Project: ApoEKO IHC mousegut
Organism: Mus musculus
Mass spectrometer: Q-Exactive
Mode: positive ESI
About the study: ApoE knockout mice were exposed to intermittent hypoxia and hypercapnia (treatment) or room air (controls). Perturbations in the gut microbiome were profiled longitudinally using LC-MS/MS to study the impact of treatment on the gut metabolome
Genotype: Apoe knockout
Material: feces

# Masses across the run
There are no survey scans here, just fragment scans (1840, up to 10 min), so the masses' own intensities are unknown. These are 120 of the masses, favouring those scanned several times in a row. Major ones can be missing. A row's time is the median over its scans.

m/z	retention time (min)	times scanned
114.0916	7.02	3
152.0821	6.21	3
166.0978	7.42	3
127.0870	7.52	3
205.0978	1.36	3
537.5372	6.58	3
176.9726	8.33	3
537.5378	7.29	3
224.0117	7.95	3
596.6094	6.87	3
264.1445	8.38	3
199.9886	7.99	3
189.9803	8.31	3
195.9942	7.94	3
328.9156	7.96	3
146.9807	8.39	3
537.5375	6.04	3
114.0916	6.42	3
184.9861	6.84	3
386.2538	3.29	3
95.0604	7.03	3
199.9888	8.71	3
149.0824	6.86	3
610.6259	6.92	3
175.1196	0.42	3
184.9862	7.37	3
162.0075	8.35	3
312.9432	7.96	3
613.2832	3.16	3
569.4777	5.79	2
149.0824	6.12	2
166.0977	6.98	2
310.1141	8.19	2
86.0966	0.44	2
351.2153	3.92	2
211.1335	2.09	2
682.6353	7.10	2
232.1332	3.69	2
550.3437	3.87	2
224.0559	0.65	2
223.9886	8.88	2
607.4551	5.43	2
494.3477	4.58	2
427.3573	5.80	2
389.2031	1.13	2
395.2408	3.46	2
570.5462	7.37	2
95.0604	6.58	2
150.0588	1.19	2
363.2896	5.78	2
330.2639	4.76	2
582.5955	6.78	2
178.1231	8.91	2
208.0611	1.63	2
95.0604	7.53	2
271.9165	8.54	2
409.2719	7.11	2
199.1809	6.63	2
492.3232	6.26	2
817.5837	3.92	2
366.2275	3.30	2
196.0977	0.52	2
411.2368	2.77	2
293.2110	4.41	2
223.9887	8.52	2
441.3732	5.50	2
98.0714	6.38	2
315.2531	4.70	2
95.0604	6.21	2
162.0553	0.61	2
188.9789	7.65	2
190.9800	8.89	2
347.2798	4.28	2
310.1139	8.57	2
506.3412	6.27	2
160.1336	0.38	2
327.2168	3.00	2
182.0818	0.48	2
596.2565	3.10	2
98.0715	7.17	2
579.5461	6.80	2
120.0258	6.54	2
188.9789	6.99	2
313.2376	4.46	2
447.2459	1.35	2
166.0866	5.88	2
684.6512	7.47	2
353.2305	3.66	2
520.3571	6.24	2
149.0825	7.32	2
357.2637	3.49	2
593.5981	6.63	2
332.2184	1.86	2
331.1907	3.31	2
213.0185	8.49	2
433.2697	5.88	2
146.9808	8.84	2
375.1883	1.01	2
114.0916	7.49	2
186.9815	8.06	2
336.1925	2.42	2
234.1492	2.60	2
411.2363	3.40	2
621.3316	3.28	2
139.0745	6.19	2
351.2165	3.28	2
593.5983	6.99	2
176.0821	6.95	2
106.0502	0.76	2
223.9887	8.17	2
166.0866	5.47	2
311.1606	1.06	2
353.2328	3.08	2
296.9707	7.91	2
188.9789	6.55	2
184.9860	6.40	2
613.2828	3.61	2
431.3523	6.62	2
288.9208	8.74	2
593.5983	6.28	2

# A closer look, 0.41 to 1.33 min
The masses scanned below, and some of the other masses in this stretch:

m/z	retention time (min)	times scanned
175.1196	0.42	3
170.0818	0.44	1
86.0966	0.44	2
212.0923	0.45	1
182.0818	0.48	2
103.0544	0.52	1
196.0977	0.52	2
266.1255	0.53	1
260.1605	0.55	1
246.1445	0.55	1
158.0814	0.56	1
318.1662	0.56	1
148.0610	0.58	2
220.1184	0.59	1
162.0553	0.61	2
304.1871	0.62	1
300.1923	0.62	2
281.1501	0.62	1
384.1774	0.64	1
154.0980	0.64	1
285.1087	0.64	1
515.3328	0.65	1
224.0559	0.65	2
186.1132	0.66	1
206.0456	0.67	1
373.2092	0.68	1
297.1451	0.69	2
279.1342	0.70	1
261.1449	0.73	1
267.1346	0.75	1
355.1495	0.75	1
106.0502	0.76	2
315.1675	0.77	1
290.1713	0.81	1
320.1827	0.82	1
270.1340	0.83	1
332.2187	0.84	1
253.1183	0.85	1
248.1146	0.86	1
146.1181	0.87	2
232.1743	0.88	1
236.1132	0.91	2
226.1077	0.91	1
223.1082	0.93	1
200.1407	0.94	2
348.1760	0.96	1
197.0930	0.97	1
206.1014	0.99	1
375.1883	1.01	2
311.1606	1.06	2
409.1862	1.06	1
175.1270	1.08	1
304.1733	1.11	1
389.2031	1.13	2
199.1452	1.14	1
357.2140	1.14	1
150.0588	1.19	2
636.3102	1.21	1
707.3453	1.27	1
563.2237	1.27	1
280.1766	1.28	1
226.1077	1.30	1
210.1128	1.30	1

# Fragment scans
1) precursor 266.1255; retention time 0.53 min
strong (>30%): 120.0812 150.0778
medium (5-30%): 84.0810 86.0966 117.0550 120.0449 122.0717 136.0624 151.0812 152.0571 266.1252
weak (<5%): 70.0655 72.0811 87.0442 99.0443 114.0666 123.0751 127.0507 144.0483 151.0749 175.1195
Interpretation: Ion C11H16N5O3+, likely [M+H]+ of C11H15N5O3; structure open. Estimated probability 0.94. Class: Purine nucleosides.
Annotated peaks: 84.0810: C5H10N+ | 86.0966: C5H12N+ | 117.0550: C5H9O3+ | 120.0449: C7H6NO+ | 120.0812: C8H10N+ | 122.0717: C6H8N3+ | 136.0624: C5H6N5+ | 150.0778: C6H8N5+ | 152.0571: C5H6N5O+ | 266.1252: C11H16N5O3+ (precursor)

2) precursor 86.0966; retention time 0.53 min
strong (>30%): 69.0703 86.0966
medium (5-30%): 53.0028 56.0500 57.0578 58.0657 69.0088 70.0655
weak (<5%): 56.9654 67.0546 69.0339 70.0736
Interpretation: The ion is C5H12N+. Possibly formed in the source. Estimated probability 1.00.
Annotated peaks: 56.0500: C3H6N+ (loss of C2H6) | 58.0657: C3H8N+ (loss of C2H4) | 69.0703: C5H9+ (loss of NH3) | 70.0655: C4H8N+ (loss of CH4) | 86.0966: C5H12N+ (precursor)

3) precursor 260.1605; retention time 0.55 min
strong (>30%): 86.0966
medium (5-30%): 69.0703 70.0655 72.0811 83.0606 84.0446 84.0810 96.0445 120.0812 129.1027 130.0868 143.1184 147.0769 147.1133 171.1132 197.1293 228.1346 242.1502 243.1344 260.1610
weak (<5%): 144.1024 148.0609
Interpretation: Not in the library, but it fragments like Gly-Ile (CCC(C)C(NC(=O)CN)C(=O)O) offset by +71.0371 = +C3H5NO. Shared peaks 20, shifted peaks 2. That gives C11H21N3O4 ([M+H]+). The scaffold is a hypothesis.
Annotated peaks: 69.0703: C5H9+ | 70.0655: C4H8N+ | 72.0811: C4H10N+ | 84.0446: C4H6NO+ | 84.0810: C5H10N+ | 86.0966: C5H12N+ | 120.0812: C8H10N+ | 129.1027: C6H13N2O+ | 130.0868: C6H12NO2+ | 143.1184: C7H15N2O+ | 144.1024: C7H14NO2+ | 147.1133: C6H15N2O2+ | 171.1132: C8H15N2O2+ (loss of C3H7NO2) | 197.1293: C10H17N2O2+ (loss of CH5NO2) | 242.1502: C11H20N3O3+ (loss of H2O) | 243.1344: C11H19N2O4+ (loss of NH3) | 260.1610: C11H22N3O4+ (precursor)

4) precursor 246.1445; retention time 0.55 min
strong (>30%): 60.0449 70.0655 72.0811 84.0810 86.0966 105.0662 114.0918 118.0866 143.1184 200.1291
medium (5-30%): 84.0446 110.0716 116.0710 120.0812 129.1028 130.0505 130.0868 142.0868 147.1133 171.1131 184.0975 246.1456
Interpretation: Ion C10H20N3O4+, likely [M+H]+ of C10H19N3O4; structure open. Estimated probability 0.94. Class: Carboxylic acids and derivatives.
Chance of each structure for C10H19N3O4 [M+H]+: Gly-Leu-Gly, CC(C)CC(NC(=O)CN)C(=O)NCC(=O)O (10%) | Gly-Ile-Gly, CCC(C)C(NC(=O)CN)C(=O)NCC(=O)O (6%) | other (84%)
Annotated peaks: 60.0449: C2H6NO+ | 70.0655: C4H8N+ | 72.0811: C4H10N+ | 84.0446: C4H6NO+ | 84.0810: C5H10N+ | 86.0966: C5H12N+ | 105.0662: C3H9N2O2+ | 110.0716: C5H8N3+ | 114.0918: C6H12NO+ | 116.0710: C5H10NO2+ | 118.0866: C5H12NO2+ | 120.0812: C8H10N+ | 129.1028: C6H13N2O+ | 130.0505: C5H8NO3+ | 130.0868: C6H12NO2+ | 142.0868: C7H12NO2+ | 143.1184: C7H15N2O+ | 147.1133: C6H15N2O2+ (loss of C4H5NO2) | 171.1131: C8H15N2O2+ (loss of C2H5NO2) | 184.0975: C9H14NO3+ (loss of CH6N2O) | 246.1456: C10H20N3O4+ (precursor)

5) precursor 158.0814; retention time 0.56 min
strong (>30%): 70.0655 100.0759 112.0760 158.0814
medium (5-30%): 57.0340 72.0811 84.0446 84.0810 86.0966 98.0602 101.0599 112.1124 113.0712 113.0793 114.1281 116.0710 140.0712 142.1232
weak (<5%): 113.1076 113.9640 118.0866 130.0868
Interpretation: Ion C7H12NO3+, likely [M+H]+ of C7H11NO3; structure open. Estimated probability 0.88.
Chance of each structure for C7H11NO3 [M+H]+: N-acetylproline, CC(=O)N1CCCC1C(=O)O (19%) | other (81%)
Annotated peaks: 57.0340: C3H5O+ | 70.0655: C4H8N+ (loss of C3H4O3) | 72.0811: C4H10N+ (loss of C3H2O3) | 84.0446: C4H6NO+ (loss of C3H6O2) | 84.0810: C5H10N+ (loss of C2H2O3) | 86.0966: C5H12N+ (loss of C2O3) | 98.0602: C5H8NO+ (loss of C2H4O2) | 100.0759: C5H10NO+ (loss of C2H2O2) | 101.0599: C5H9O2+ (loss of C2H3NO) | 112.0760: C6H10NO+ (loss of CH2O2) | 116.0710: C5H10NO2+ (loss of C2H2O) | 130.0868: C6H12NO2+ (loss of CO) | 140.0712: C7H10NO2+ (loss of H2O) | 158.0814: C7H12NO3+ (precursor)

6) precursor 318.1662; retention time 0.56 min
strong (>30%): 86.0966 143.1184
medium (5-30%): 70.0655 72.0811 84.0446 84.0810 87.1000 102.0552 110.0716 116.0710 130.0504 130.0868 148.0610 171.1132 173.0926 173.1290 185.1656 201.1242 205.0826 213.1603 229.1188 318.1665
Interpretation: Ion C13H24N3O6+, likely [M+H]+ of C13H23N3O6; structure open. Estimated probability 0.97. Class: Polypeptides.
Annotated peaks: 70.0655: C4H8N+ | 72.0811: C4H10N+ | 84.0446: C4H6NO+ | 84.0810: C5H10N+ | 86.0966: C5H12N+ | 102.0552: C4H8NO2+ | 110.0716: C5H8N3+ | 116.0710: C5H10NO2+ | 130.0504: C5H8NO3+ | 130.0868: C6H12NO2+ | 143.1184: C7H15N2O+ | 148.0610: C5H10NO4+ | 171.1132: C8H15N2O2+ | 173.0926: C7H13N2O3+ | 173.1290: C8H17N2O2+ | 185.1656: C10H21N2O+ | 201.1242: C9H17N2O3+ | 205.0826: C7H13N2O5+ | 213.1603: C11H21N2O2+ | 229.1188: C10H17N2O4+ (loss of C3H7NO2) | 318.1665: C13H24N3O6+ (precursor)

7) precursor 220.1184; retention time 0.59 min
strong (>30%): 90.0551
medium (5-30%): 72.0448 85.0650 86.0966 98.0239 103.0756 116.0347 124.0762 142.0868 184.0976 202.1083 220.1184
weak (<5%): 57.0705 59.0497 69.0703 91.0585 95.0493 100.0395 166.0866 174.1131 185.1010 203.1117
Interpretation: Level 2: pantothenic acid | C9H17NO5 | [M+H]+ | CC(C)(CO)C(O)C(=O)NCCC(=O)O. Class: Organic oxygen compounds / Organooxygen compounds.
Annotated peaks: 57.0705: C4H9+ | 59.0497: C3H7O+ | 69.0703: C5H9+ | 72.0448: C3H6NO+ | 85.0650: C5H9O+ | 86.0966: C5H12N+ | 90.0551: C3H8NO2+ | 95.0493: C6H7O+ | 98.0239: C4H4NO2+ | 100.0395: C4H6NO2+ | 103.0756: C5H11O2+ | 116.0347: C4H6NO3+ | 124.0762: C7H10NO+ | 142.0868: C7H12NO2+ (loss of C2H6O3) | 166.0866: C9H12NO2+ (loss of 3 H2O) | 174.1131: C8H16NO3+ (loss of CH2O2) | 184.0976: C9H14NO3+ (loss of 2 H2O) | 202.1083: C9H16NO4+ (loss of H2O) | 220.1184: C9H18NO5+ (precursor)

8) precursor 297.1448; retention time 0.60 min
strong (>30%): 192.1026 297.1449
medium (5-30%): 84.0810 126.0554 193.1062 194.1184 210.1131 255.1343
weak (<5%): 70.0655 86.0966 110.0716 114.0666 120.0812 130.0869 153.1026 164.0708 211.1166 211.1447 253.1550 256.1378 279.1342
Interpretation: Ion C14H21N2O5+, likely [M+H]+ of C14H20N2O5; structure open. Estimated probability 0.85. Class: Carboxylic acids and derivatives.
Chance of each structure for C14H20N2O5 [M+H]+: CC(=O)NC(CCCCn1cc(O)c(=O)cc1C)C(=O)O (in silico) (10%) | CC(=O)NC(CCCCn1ccc(=O)c(O)c1C)C(=O)O (in silico) (5%) | CC(=O)NC(CCCCNCC(=O)c1ccco1)C(=O)O (in silico) (3%) | other (82%)
Annotated peaks: 70.0655: C4H8N+ | 84.0810: C5H10N+ | 86.0966: C5H12N+ | 126.0554: C6H8NO2+ | 130.0869: C6H12NO2+ | 192.1026: C11H14NO2+ | 194.1184: C11H16NO2+ | 210.1131: C11H16NO3+ (loss of C3H5NO2) | 255.1343: C12H19N2O4+ (loss of C2H2O) | 279.1342: C14H19N2O4+ (loss of H2O) | 297.1449: C14H21N2O5+ (precursor)

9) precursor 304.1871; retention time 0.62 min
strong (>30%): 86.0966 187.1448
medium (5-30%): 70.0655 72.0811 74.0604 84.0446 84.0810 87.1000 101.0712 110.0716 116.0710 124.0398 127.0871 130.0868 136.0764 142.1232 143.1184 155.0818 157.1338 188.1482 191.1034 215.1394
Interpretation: Ion C13H26N3O5+, likely [M+H]+ of C13H25N3O5; structure open. Estimated probability 0.99. Class: Polypeptides.
Chance of each structure for C13H25N3O5 [M+H]+: Ile-Thr-Ala, CCC(C)C(N)C(=O)NC(C(=O)NC(C)C(=O)O)C(C)O (45%) | Leu-Thr-Ala, CC(C)CC(N)C(=O)NC(C(=O)NC(C)C(=O)O)C(C)O (6%) | other (49%)
Annotated peaks: 70.0655: C4H8N+ | 72.0811: C4H10N+ | 74.0604: C3H8NO+ | 84.0446: C4H6NO+ | 84.0810: C5H10N+ | 86.0966: C5H12N+ | 101.0712: C4H9N2O+ | 110.0716: C5H8N3+ | 116.0710: C5H10NO2+ | 124.0398: C6H6NO2+ | 127.0871: C6H11N2O+ | 130.0868: C6H12NO2+ | 136.0764: C8H10NO+ | 142.1232: C8H16NO+ | 143.1184: C7H15N2O+ | 155.0818: C7H11N2O2+ | 157.1338: C8H17N2O+ | 187.1448: C9H19N2O2+ | 191.1034: C7H15N2O4+ | 215.1394: C10H19N2O3+ (loss of C3H7NO2)

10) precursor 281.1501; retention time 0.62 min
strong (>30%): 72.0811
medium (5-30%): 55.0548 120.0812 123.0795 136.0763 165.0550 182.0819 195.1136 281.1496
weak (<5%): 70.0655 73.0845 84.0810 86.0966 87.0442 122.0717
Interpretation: Tentative: Val-Tyr (C14H20N2O4, [M+H]+), CC(C)C(N)C(=O)NC(Cc1ccc(O)cc1)C(=O)O, or a close isomer. Compound class: Carboxylic acids and derivatives.
Annotated peaks: 55.0548: C4H7+ | 72.0811: C4H10N+ | 136.0763: C8H10NO+ | 165.0550: C9H9O3+ | 182.0819: C9H12NO3+ (loss of C5H9NO) | 281.1496: C14H21N2O4+ (precursor)

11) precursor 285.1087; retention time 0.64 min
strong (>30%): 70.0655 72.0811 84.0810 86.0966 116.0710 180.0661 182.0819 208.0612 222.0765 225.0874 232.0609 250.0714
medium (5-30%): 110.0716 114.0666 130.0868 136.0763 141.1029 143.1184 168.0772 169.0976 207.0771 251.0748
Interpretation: The ion is C12H17N2O6+. Estimated probability 0.99.
Annotated peaks: 70.0655: C4H8N+ | 72.0811: C4H10N+ | 84.0810: C5H10N+ | 86.0966: C5H12N+ | 116.0710: C5H10NO2+ | 130.0868: C6H12NO2+ | 136.0763: C8H10NO+ | 141.1029: C7H13N2O+ | 169.0976: C8H13N2O2+ | 180.0661: C9H10NO3+ | 182.0819: C9H12NO3+ | 207.0771: C10H11N2O3+ (loss of C2H6O3) | 208.0612: C10H10NO4+ (loss of C2H7NO2) | 222.0765: C11H12NO4+ (loss of CH5NO2) | 225.0874: C10H13N2O4+ (loss of C2H4O2) | 232.0609: C12H10NO4+ (loss of 2 H2O + NH3) | 250.0714: C12H12NO5+ (loss of H2O + NH3)

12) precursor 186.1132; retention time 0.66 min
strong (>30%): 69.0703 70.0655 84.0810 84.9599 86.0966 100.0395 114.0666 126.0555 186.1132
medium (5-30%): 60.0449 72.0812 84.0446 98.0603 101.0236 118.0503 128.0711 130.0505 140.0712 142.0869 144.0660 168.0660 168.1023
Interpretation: The ion is C9H16NO3+. Estimated probability 0.93.
Annotated peaks: 60.0449: C2H6NO+ | 69.0703: C5H9+ | 70.0655: C4H8N+ | 72.0812: C4H10N+ | 84.0446: C4H6NO+ | 84.0810: C5H10N+ | 86.0966: C5H12N+ | 98.0603: C5H8NO+ (loss of C4H8O2) | 100.0395: C4H6NO2+ (loss of C5H10O) | 101.0236: C4H5O3+ (loss of C5H11N) | 118.0503: C4H8NO3+ (loss of C5H8) | 126.0555: C6H8NO2+ (loss of C3H8O) | 128.0711: C6H10NO2+ (loss of C3H6O) | 130.0505: C5H8NO3+ (loss of C4H8) | 140.0712: C7H10NO2+ (loss of C2H6O) | 142.0869: C7H12NO2+ (loss of C2H4O) | 144.0660: C6H10NO3+ (loss of C3H6) | 168.1023: C9H14NO2+ (loss of H2O) | 186.1132: C9H16NO3+ (precursor)

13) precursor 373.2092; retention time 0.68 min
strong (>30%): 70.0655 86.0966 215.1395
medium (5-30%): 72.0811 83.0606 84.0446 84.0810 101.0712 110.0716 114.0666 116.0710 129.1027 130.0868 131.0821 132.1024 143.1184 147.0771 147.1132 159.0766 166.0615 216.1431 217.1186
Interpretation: Ion C16H29N4O6+, likely [M+H]+ of C16H28N4O6; structure open. Estimated probability 0.96. Class: Polypeptides.
Chance of each structure for C16H28N4O6 [M+H]+: CC(NC(=O)C(N)CO)C(=O)N1CCCC1C(=O)NC(C(=O)O)C(C)C (in silico) (6%) | CC(N)C(=O)NC(CO)C(=O)N1CCCC1C(=O)NC(C(=O)O)C(C)C (in silico) (6%) | other (88%)
Annotated peaks: 70.0655: C4H8N+ | 72.0811: C4H10N+ | 83.0606: C4H7N2+ | 84.0446: C4H6NO+ | 84.0810: C5H10N+ | 86.0966: C5H12N+ | 101.0712: C4H9N2O+ | 110.0716: C5H8N3+ | 114.0666: C4H8N3O+ | 116.0710: C5H10NO2+ | 129.1027: C6H13N2O+ | 130.0868: C6H12NO2+ | 131.0821: C5H11N2O2+ | 132.1024: C6H14NO2+ | 143.1184: C7H15N2O+ | 147.0771: C5H11N2O3+ | 147.1132: C6H15N2O2+ | 159.0766: C6H11N2O3+ | 166.0615: C7H8N3O2+ | 215.1395: C10H19N2O3+ | 217.1186: C9H17N2O4+

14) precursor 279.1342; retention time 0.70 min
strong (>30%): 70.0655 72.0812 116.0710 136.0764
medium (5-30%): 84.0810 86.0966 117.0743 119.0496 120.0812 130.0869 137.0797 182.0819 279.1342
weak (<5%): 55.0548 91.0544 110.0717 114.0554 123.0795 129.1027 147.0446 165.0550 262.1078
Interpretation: Elutes with scan 8, and together they fit one molecule, C14H20N2O5, as [M+H]+ there and [M+H-H2O]+ here. From this scan alone: Tentative: tyrosyl-proline (C14H18N2O4, [M+H]+), NC(Cc1ccc(O)cc1)C(=O)N1CCCC1C(=O)O, or a close isomer. Compound class: Organic acids and derivatives / Carboxylic acids and derivatives.
Annotated peaks: 70.0655: C4H8N+ | 72.0812: C4H10N+ | 84.0810: C5H10N+ | 86.0966: C5H12N+ | 91.0544: C7H7+ | 114.0554: C5H8NO2+ | 116.0710: C5H10NO2+ | 119.0496: C8H7O+ | 120.0812: C8H10N+ | 136.0764: C8H10NO+ | 147.0446: C9H7O2+ | 262.1078: C14H16NO4+ (loss of NH3) | 279.1342: C14H19N2O4+ (precursor)

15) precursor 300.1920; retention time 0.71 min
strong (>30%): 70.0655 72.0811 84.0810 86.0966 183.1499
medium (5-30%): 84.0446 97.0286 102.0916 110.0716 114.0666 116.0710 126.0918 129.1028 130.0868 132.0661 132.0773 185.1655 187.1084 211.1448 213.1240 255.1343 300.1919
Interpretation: Ion C14H26N3O4+, likely [M+H]+ of C14H25N3O4; structure open. Estimated probability 0.99.
Chance of each structure for C14H25N3O4 [M+H]+: Pro-Ile-Ala, CCC(C)C(NC(=O)C1CCCN1)C(=O)NC(C)C(=O)O (25%) | Leu-Ala-Pro, CC(C)CC(N)C(=O)NC(C)C(=O)N1CCCC1C(=O)O (4%) | other (71%)
Annotated peaks: 70.0655: C4H8N+ | 72.0811: C4H10N+ | 84.0446: C4H6NO+ | 84.0810: C5H10N+ | 86.0966: C5H12N+ | 97.0286: C5H5O2+ | 102.0916: C5H12NO+ | 110.0716: C5H8N3+ | 114.0666: C4H8N3O+ | 116.0710: C5H10NO2+ | 126.0918: C7H12NO+ | 129.1028: C6H13N2O+ | 130.0868: C6H12NO2+ | 132.0661: C5H10NO3+ | 132.0773: C4H10N3O2+ | 183.1499: C10H19N2O+ | 185.1655: C10H21N2O+ | 187.1084: C8H15N2O3+ | 211.1448: C11H19N2O2+ (loss of C3H7NO2) | 213.1240: C10H17N2O3+ (loss of C4H9NO) | 255.1343: C12H19N2O4+ (loss of C2H7N) | 300.1919: C14H26N3O4+ (precursor)

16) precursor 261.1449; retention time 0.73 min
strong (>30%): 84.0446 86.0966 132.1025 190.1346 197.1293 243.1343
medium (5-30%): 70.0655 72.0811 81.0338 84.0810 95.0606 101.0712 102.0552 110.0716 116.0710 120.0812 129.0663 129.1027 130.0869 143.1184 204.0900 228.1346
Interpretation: Ion C11H21N2O5+, likely [M+H]+ of C11H20N2O5; structure open. Estimated probability 0.97. Class: Carboxylic acids and derivatives.
Chance of each structure for C11H20N2O5 [M+H]+: Glu-Leu, CC(C)CC(NC(=O)C(N)CCC(=O)O)C(=O)O (19%) | glutamylisoleucine, CCC(C)C(NC(=O)C(N)CCC(=O)O)C(=O)O (10%) | other (71%)
Annotated peaks: 70.0655: C4H8N+ | 72.0811: C4H10N+ | 81.0338: C5H5O+ | 84.0446: C4H6NO+ | 84.0810: C5H10N+ | 86.0966: C5H12N+ | 95.0606: C5H7N2+ | 101.0712: C4H9N2O+ | 102.0552: C4H8NO2+ | 116.0710: C5H10NO2+ | 120.0812: C8H10N+ | 129.0663: C5H9N2O2+ | 129.1027: C6H13N2O+ | 130.0869: C6H12NO2+ | 132.1025: C6H14NO2+ | 143.1184: C7H15N2O+ | 197.1293: C10H17N2O2+ (loss of CH2O2 + H2O) | 243.1343: C11H19N2O4+ (loss of H2O)

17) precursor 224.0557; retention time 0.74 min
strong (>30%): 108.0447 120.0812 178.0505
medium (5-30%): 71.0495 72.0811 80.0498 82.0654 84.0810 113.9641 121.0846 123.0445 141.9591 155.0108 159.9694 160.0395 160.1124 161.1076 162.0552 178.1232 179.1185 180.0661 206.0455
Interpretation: Ion C10H10NO5+, likely [M+H]+ of C10H9NO5; structure open. Estimated probability 0.80.
Annotated peaks: 71.0495: C4H7O+ | 80.0498: C5H6N+ | 108.0447: C6H6NO+ | 123.0445: C7H7O2+ | 160.0395: C9H6NO2+ (loss of CH2O2 + H2O) | 162.0552: C9H8NO2+ (loss of CH2O3) | 178.0505: C9H8NO3+ (loss of CH2O2) | 180.0661: C9H10NO3+ (loss of CO2) | 206.0455: C10H8NO4+ (loss of H2O)

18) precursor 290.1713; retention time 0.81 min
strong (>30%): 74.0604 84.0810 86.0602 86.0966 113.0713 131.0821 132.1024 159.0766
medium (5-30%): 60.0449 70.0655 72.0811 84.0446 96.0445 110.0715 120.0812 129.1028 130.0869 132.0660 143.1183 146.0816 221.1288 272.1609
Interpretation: Ion C12H24N3O5+, likely [M+H]+ of C12H23N3O5; structure open. Estimated probability 0.96. Class: Carboxylic acids and derivatives.
Chance of each structure for C12H23N3O5 [M+H]+: Gly-Thr-Leu, CC(C)CC(NC(=O)C(NC(=O)CN)C(C)O)C(=O)O (14%) | Gly-Thr-Ile, CCC(C)C(NC(=O)C(NC(=O)CN)C(C)O)C(=O)O (3%) | other (83%)
Annotated peaks: 60.0449: C2H6NO+ | 70.0655: C4H8N+ | 72.0811: C4H10N+ | 74.0604: C3H8NO+ | 84.0446: C4H6NO+ | 84.0810: C5H10N+ | 86.0602: C4H8NO+ | 86.0966: C5H12N+ | 96.0445: C5H6NO+ | 110.0715: C5H8N3+ | 113.0713: C5H9N2O+ | 120.0812: C8H10N+ | 129.1028: C6H13N2O+ | 130.0869: C6H12NO2+ | 131.0821: C5H11N2O2+ | 132.0660: C5H10NO3+ | 132.1024: C6H14NO2+ | 143.1183: C7H15N2O+ | 146.0816: C6H12NO3+ | 159.0766: C6H11N2O3+ | 272.1609: C12H22N3O4+ (loss of H2O)

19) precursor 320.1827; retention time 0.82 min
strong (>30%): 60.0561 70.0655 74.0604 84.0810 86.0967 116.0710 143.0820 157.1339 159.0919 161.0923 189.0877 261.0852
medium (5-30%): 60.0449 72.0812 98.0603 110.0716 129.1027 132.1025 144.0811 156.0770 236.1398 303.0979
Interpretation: Ion C13H26N3O6+, likely [M+H]+ of C13H25N3O6; structure open. Estimated probability 0.95. Class: Carboxylic acids and derivatives.
Chance of each structure for C13H25N3O6 [M+H]+: Ser-Thr-Ile, CCC(C)C(NC(=O)C(NC(=O)C(N)CO)C(C)O)C(=O)O (11%) | Ser-Thr-Leu, CC(C)CC(NC(=O)C(NC(=O)C(N)CO)C(C)O)C(=O)O (9%) | other (80%)
Annotated peaks: 60.0449: C2H6NO+ | 70.0655: C4H8N+ | 72.0812: C4H10N+ | 74.0604: C3H8NO+ | 84.0810: C5H10N+ | 86.0967: C5H12N+ | 98.0603: C5H8NO+ | 110.0716: C5H8N3+ | 116.0710: C5H10NO2+ | 129.1027: C6H13N2O+ | 132.1025: C6H14NO2+ | 143.0820: C6H11N2O2+ | 144.0811: C10H10N+ | 156.0770: C6H10N3O2+ | 157.1339: C8H17N2O+ | 159.0919: C10H11N2+ | 161.0923: C6H13N2O3+ | 189.0877: C7H13N2O4+ | 236.1398: C12H18N3O2+

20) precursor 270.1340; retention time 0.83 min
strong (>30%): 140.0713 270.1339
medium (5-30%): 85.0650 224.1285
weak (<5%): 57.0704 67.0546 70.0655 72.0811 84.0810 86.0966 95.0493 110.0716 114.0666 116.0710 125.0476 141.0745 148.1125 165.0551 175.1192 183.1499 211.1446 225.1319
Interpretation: The ion is C13H20NO5+. Another ion of the same compound would help confirm this. Estimated probability 0.94.
Annotated peaks: 67.0546: C5H7+ | 70.0655: C4H8N+ | 72.0811: C4H10N+ | 84.0810: C5H10N+ | 85.0650: C5H9O+ | 86.0966: C5H12N+ | 140.0713: C7H10NO2+ | 224.1285: C12H18NO3+ (loss of CH2O2) | 270.1339: C13H20NO5+ (precursor)

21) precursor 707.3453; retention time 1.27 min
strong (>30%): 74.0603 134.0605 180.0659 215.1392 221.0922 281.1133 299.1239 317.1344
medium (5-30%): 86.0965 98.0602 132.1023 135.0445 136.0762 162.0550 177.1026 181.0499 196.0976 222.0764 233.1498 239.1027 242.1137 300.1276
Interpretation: Fragments with one fitting formula: 136.0762 C8H10NO+, 132.1023 C6H14NO2+, 98.0602 C5H8NO+, 86.0965 C5H12N+, 74.0603 C3H8NO+.

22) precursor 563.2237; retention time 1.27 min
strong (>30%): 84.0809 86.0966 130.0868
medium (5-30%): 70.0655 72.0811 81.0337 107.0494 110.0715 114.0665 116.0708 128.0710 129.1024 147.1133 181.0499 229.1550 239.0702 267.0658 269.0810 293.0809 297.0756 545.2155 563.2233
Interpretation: Ion C27H35N2O11+, likely [M+H]+ of C27H34N2O11; structure open. Estimated probability 0.70.
Annotated peaks: 70.0655: C4H8N+ | 72.0811: C4H10N+ | 81.0337: C5H5O+ | 84.0809: C5H10N+ | 86.0966: C5H12N+ | 107.0494: C7H7O+ | 116.0708: C5H10NO2+ | 128.0710: C6H10NO2+ | 129.1024: C6H13N2O+ | 130.0868: C6H12NO2+ | 147.1133: C6H15N2O2+ | 181.0499: C9H9O4+ | 229.1550: C11H21N2O3+ | 239.0702: C15H11O3+ | 267.0658: C16H11O4+ | 269.0810: C16H13O4+ | 293.0809: C18H13O4+ | 297.0756: C17H13O5+ | 545.2155: C27H33N2O10+ (loss of H2O) | 563.2233: C27H35N2O11+ (precursor)

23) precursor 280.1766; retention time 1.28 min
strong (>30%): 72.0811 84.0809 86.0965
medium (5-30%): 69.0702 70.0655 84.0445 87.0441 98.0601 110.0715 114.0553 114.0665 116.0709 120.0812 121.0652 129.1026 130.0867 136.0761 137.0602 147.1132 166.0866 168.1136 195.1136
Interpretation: Fragments with one fitting formula: 168.1136 C8H14N3O+, 147.1132 C6H15N2O2+, 130.0867 C6H12NO2+, 129.1026 C6H13N2O+, 116.0709 C5H10NO2+, 114.0665 C4H8N3O+, 110.0715 C5H8N3+, 87.0441 C4H7O2+, 86.0965 C5H12N+, 84.0809 C5H10N+, 72.0811 C4H10N+, 70.0655 C4H8N+, 69.0702 C5H9+. Tentative formulas, best first: C13H22N5O2+, score 0.25.

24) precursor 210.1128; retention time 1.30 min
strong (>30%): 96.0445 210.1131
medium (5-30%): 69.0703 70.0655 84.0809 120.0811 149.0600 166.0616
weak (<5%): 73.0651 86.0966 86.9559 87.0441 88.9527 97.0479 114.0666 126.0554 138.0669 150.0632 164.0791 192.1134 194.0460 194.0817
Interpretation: Tentative composition C11H16NO3+. Estimated probability 0.78.
Annotated peaks: 69.0703: C5H9+ | 70.0655: C4H8N+ | 73.0651: C4H9O+ | 84.0809: C5H10N+ | 86.0966: C5H12N+ | 96.0445: C5H6NO+ | 120.0811: C8H10N+ (loss of C3H6O3) | 126.0554: C6H8NO2+ (loss of C5H8O) | 149.0600: C9H9O2+ (loss of C2H7NO) | 210.1131: C11H16NO3+ (precursor)

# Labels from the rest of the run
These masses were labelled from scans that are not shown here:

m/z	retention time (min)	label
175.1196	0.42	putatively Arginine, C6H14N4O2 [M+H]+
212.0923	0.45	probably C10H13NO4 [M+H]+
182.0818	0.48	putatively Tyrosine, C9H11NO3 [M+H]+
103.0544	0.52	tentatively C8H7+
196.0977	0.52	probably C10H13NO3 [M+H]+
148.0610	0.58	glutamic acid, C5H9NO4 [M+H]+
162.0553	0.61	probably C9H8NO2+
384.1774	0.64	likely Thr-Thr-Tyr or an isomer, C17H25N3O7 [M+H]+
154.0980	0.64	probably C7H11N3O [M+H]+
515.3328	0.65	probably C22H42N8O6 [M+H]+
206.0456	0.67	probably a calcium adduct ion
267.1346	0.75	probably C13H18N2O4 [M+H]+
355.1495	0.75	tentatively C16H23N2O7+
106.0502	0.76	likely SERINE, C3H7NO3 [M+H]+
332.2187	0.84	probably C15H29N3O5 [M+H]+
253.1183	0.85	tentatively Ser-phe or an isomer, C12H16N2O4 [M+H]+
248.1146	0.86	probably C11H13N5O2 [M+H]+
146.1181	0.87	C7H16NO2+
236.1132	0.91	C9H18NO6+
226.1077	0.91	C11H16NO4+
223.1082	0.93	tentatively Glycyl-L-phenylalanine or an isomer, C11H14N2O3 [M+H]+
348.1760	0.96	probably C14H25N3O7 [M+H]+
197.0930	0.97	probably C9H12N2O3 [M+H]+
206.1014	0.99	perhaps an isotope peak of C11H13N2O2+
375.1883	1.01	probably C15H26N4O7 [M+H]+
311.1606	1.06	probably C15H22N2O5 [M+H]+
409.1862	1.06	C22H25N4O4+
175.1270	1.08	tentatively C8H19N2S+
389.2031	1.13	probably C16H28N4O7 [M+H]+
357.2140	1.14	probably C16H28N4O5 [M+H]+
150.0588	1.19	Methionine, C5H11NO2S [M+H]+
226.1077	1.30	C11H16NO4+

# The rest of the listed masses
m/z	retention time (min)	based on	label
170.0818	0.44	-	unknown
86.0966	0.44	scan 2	C5H12N+
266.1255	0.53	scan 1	probably C11H15N5O3 [M+H]+
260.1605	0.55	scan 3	probably C11H21N3O4 [M+H]+
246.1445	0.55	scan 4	probably C10H19N3O4 [M+H]+
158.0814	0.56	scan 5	probably C7H11NO3 [M+H]+
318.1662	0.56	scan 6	probably C13H23N3O6 [M+H]+
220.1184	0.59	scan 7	putatively pantothenic acid, C9H17NO5 [M+H]+
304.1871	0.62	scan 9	probably C13H25N3O5 [M+H]+
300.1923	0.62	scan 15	probably C14H25N3O4 [M+H]+
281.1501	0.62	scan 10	tentatively Val-Tyr or an isomer, C14H20N2O4 [M+H]+
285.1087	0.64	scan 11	C12H17N2O6+
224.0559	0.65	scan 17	probably C10H9NO5 [M+H]+
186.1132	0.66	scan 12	C9H16NO3+
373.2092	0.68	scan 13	probably C16H28N4O6 [M+H]+
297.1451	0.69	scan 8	probably C14H20N2O5 [M+H]+
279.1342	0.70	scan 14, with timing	tentatively tyrosyl-proline or an isomer, C14H18N2O4 [M+H]+, though it may just be [M+H-H2O]+ of the molecule that gives 297.1451 (C14H20N2O5)
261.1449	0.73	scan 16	probably C11H20N2O5 [M+H]+
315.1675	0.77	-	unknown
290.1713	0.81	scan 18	probably C12H23N3O5 [M+H]+
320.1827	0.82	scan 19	probably C13H25N3O6 [M+H]+
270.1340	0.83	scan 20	probably C13H20NO5+
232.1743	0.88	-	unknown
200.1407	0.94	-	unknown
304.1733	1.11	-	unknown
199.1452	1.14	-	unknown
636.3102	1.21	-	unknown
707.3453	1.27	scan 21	unknown
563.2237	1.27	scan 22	probably C27H34N2O11 [M+H]+
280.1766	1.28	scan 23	unknown
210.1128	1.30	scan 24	tentatively C11H16NO3+